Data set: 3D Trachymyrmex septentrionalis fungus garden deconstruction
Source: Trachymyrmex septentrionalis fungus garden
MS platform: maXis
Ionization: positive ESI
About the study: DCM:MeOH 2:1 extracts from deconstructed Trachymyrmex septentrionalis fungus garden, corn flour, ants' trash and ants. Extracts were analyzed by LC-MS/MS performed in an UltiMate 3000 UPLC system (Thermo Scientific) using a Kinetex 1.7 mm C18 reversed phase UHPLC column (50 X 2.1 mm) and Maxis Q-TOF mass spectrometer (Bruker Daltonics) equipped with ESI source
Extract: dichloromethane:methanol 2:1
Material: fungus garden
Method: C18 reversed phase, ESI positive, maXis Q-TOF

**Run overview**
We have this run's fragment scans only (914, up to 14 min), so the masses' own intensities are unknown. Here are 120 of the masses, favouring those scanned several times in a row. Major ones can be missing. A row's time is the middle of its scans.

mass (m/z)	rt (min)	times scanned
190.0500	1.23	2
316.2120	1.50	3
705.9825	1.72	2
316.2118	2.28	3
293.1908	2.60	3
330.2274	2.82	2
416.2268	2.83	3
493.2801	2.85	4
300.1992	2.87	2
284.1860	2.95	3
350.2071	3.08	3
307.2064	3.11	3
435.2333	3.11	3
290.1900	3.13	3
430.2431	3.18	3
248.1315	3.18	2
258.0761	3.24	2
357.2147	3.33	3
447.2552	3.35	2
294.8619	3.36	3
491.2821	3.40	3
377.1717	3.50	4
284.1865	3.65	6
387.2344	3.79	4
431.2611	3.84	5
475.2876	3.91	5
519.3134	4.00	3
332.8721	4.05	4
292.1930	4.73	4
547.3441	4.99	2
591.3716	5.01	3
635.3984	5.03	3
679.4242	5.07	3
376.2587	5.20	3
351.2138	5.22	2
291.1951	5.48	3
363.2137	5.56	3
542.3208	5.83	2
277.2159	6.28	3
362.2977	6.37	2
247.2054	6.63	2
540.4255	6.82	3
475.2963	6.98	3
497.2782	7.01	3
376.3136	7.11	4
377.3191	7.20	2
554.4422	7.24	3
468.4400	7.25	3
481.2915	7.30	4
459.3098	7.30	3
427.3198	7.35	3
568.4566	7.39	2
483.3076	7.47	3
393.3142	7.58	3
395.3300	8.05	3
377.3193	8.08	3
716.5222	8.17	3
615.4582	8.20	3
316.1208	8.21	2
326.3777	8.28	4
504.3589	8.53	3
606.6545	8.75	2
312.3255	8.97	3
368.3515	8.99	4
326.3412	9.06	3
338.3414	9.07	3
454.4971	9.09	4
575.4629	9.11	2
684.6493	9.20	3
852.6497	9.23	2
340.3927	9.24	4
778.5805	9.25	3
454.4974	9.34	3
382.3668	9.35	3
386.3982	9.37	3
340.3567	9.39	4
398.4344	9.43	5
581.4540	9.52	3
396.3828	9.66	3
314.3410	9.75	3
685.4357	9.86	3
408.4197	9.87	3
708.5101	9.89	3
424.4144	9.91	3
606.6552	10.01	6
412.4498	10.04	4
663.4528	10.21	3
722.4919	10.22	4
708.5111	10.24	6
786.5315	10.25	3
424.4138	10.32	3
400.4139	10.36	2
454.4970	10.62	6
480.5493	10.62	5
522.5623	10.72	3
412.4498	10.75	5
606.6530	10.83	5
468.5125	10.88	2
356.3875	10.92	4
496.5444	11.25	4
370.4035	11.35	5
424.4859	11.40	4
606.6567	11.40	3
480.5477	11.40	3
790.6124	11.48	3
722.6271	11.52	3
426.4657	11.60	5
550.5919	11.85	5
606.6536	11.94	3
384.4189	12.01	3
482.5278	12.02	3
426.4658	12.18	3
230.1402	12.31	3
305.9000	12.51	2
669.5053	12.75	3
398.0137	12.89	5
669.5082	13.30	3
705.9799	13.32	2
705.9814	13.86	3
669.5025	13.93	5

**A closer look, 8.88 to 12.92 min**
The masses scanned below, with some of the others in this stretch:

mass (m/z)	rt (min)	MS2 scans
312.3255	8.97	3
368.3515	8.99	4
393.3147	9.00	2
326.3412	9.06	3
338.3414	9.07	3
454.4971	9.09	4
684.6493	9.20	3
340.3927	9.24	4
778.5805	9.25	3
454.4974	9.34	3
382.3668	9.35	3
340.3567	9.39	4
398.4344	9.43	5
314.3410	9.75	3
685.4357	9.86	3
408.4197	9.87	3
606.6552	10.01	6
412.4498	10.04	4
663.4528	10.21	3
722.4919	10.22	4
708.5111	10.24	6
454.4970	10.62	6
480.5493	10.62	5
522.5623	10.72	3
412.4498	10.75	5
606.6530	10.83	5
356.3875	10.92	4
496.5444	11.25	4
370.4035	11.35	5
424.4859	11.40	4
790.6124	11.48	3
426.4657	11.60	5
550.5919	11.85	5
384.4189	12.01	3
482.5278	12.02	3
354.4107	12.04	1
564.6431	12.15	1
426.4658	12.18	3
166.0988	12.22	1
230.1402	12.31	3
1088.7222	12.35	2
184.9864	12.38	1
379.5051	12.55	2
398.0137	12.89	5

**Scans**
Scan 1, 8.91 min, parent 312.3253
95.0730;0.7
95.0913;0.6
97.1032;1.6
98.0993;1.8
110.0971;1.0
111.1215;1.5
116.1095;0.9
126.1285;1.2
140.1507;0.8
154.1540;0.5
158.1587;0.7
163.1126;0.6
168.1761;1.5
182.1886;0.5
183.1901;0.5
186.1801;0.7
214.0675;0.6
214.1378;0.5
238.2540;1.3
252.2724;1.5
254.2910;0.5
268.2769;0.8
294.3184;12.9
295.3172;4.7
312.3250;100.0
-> Ion formula probably C20H42NO+. This scan alone may not settle the call. (p = 0.85)

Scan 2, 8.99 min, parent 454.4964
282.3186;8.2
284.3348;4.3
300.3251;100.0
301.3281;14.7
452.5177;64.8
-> Ion formula probably C30H64NO+. (p = 0.81)

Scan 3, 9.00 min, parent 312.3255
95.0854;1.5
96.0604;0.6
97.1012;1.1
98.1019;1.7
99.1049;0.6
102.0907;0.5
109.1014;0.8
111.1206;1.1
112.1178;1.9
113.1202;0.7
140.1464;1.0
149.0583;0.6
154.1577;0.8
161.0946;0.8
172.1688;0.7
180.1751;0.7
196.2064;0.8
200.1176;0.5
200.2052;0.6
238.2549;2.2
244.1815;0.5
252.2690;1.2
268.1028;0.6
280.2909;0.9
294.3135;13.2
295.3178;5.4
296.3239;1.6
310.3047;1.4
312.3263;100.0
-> Ion formula C20H42NO+; adduct and structure open. This scan alone may not settle the call.

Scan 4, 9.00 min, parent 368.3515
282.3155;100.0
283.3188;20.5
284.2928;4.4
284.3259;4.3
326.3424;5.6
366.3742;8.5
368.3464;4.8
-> Ion formula C23H46NO2+; adduct and structure open. This scan alone may not settle the call. (p = 0.93)

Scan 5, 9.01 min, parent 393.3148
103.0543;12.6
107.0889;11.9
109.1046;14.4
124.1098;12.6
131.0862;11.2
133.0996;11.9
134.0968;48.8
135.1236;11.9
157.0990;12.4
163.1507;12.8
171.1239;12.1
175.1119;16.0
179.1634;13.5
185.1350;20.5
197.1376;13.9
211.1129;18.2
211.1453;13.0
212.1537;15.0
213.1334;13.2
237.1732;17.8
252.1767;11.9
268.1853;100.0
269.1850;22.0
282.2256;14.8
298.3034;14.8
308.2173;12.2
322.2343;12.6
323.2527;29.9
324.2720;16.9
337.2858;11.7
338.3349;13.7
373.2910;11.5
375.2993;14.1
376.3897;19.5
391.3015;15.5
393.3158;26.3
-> Ion formula probably C28H41O+. This scan alone may not settle the call. Some main peaks are unassigned, so the spectrum may be mixed.

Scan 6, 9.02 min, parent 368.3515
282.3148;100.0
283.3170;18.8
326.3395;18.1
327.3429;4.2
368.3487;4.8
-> Ion formula C23H46NO2+; adduct and structure open. This scan alone may not settle the call. (p = 0.95)

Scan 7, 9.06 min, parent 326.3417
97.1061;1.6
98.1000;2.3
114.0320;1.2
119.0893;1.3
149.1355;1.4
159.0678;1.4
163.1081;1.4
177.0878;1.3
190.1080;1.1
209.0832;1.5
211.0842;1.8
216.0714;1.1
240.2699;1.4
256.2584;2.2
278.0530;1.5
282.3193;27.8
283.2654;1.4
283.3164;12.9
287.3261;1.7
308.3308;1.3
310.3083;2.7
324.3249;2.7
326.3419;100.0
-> Ion formula probably C21H44NO+. This scan alone may not settle the call.

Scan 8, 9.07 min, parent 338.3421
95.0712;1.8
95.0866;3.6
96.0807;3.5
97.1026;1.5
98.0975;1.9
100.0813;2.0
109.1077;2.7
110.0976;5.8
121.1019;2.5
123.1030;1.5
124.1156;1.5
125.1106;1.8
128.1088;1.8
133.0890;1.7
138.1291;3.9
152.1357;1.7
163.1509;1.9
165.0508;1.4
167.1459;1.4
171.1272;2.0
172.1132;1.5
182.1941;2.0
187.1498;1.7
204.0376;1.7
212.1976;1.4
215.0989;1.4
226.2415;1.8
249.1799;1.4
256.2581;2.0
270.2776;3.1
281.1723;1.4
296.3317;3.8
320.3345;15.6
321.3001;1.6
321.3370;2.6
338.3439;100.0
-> Precursor loses H2O to 320.3345, C2H2O to 296.3317. Fragments: 320.3345 C22H42N+, 296.3317 C20H42N+, 138.1291 C9H16N+, 110.0976 C7H12N+. Ion formula probably C22H44NO+. (p = 0.81).
Ranked candidates for C22H43NO [M+H]+: (NZ)-N-(2-hexadecylcyclohexylidene)hydroxylamine, CCCCCCCCCCCCCCCCC1CCCCC1=NO: 0.11; none of these: 0.89

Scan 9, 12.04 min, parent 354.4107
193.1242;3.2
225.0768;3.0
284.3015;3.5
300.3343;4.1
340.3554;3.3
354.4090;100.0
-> Ion formula probably C24H52N+. This scan alone may not settle the call.

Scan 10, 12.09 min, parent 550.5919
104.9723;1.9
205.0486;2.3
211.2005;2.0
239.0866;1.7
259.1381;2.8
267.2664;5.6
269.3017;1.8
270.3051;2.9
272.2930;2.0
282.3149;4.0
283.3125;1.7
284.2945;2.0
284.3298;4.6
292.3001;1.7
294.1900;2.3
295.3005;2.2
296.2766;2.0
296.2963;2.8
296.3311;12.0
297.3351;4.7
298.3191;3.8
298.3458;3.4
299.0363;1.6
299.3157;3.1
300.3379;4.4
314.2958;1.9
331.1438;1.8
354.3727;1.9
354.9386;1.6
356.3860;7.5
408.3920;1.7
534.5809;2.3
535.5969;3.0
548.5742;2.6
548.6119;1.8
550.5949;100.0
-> Fragments: 296.3311 C20H42N+, 296.2963 C19H38NO+, 282.3149 C19H40N+. Ion formula probably C37H76NO+.

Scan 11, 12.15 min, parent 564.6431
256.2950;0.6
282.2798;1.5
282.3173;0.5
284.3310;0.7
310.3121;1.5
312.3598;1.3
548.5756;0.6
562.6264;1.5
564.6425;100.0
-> Ion formula C39H82N+; adduct and structure open. This scan alone may not settle the call.

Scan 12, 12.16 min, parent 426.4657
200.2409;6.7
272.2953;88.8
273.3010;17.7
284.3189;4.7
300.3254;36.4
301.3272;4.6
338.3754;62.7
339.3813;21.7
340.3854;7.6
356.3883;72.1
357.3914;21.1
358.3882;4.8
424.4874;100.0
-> Ion formula probably C28H60NO+. This scan alone may not settle the call.

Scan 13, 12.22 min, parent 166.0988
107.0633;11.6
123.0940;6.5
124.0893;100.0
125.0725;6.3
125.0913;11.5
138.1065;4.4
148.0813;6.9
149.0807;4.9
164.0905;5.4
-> Precursor loses C2H2O to 124.0893. Small ions: 125.0725 C6H9N2O+.

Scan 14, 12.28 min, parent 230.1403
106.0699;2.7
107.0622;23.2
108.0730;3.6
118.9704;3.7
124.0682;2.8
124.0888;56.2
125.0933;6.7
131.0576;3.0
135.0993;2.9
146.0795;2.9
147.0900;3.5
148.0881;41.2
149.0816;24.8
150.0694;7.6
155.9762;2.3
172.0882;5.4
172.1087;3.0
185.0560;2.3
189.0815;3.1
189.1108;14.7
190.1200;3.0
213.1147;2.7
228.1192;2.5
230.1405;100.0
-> Ion formula probably C12H16N5+. This spectrum alone may not be enough to confirm it.

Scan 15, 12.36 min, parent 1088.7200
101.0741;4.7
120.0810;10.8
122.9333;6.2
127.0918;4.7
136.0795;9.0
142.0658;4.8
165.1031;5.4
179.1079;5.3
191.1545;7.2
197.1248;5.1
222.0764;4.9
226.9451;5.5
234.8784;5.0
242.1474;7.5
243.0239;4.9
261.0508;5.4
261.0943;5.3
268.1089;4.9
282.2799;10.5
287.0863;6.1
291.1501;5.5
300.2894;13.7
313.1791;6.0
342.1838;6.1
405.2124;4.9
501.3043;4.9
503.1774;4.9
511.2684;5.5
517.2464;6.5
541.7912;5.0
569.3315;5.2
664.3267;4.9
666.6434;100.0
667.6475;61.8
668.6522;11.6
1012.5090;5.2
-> Peaks explained: 666.6434 C42H84NO4+, 517.2464 C28H37O9+, 342.1838 C17H29NO4P+, 300.2894 C18H38NO2+, 282.2799 C18H36NO+, 120.0810 C8H10N+. Likely formula C54H106NO18P ([M+H]+, ion C54H107NO18P+). (p = 0.74).
Ranked candidates for C54H106NO18P [M+H]+: MIPC t18:0/24:0, CCCCCCCCCCCCCCCCCCCCCCC(O)C(=O)NC(COP(=O)(O)OC1C(O)C(O)C(O)C(O)C1OC1OC(CO)C(O)C(O)C1O)C(O)C(O)CCCCCCCCCCCCCC: 0.20; MIPC t20:0/22:0, CCCCCCCCCCCCCCCCCCCCC(O)C(=O)NC(COP(=O)(O)OC1C(O)C(O)C(O)C(O)C1OC1OC(CO)C(O)C(O)C1O)C(O)C(O)CCCCCCCCCCCCCCCC: 0.15; none of these: 0.65

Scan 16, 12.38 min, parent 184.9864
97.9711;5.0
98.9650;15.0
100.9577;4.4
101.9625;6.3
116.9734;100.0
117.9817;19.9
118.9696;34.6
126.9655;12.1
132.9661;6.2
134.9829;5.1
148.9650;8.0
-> Likely inorganic or metal-containing ion. (p = 0.80)

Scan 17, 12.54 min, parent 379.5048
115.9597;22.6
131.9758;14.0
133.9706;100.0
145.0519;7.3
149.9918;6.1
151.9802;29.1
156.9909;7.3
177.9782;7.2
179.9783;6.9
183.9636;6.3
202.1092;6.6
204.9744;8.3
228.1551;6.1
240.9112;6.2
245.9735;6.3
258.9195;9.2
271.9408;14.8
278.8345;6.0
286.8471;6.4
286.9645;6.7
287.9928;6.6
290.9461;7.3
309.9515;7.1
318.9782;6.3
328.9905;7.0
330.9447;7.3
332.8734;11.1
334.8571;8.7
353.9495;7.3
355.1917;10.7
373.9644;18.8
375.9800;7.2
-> Likely inorganic or metal-containing ion. This scan alone may not settle the call. (p = 0.59)

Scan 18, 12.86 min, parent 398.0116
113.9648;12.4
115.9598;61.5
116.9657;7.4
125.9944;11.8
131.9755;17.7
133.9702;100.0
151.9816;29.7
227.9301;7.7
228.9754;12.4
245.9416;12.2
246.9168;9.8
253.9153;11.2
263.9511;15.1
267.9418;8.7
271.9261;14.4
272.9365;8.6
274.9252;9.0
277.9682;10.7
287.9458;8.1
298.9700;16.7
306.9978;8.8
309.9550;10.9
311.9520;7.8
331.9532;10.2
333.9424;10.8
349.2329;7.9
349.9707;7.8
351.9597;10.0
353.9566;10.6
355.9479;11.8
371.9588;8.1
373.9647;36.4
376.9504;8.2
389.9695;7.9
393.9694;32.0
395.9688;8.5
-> Likely inorganic or metal-containing ion. This scan alone may not settle the call. (p = 0.78)

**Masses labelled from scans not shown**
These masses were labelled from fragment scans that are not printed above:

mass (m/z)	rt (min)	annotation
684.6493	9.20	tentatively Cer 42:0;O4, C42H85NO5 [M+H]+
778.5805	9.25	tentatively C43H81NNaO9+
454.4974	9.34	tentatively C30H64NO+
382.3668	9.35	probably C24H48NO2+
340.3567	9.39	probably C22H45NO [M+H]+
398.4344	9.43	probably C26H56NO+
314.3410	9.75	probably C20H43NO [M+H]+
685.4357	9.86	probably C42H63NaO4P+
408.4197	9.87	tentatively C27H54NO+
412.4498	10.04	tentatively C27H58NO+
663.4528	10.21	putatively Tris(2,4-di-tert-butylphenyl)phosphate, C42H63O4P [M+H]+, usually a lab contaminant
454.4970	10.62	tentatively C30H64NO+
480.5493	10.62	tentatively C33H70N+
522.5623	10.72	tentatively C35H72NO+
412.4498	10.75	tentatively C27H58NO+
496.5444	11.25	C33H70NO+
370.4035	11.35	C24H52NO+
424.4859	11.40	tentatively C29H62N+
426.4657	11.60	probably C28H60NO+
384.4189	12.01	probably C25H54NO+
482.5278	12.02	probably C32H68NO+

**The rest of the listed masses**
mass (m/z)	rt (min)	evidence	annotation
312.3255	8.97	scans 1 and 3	tentatively C20H42NO+
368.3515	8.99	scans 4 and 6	probably C23H46NO2+
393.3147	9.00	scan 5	tentatively C28H41O+ (the spectrum may be mixed)
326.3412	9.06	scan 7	tentatively C21H44NO+
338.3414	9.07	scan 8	tentatively C22H44NO+
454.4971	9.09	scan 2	tentatively C30H64NO+
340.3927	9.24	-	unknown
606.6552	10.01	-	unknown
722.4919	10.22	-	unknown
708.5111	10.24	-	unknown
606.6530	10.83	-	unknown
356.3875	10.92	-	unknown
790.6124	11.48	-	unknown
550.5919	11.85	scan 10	tentatively C37H76NO+
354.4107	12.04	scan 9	tentatively C24H52N+
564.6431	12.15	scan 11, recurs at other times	probably C39H82N+ (perhaps background, or a peak's tail)
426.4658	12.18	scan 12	tentatively C28H60NO+
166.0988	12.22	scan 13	unknown
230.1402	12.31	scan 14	tentatively C12H16N5+
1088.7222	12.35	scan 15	probably C54H106NO18P [M+H]+
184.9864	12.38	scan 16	probably an inorganic or metal-containing ion
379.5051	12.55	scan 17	probably an inorganic or metal-containing ion
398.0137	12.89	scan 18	probably an inorganic or metal-containing ion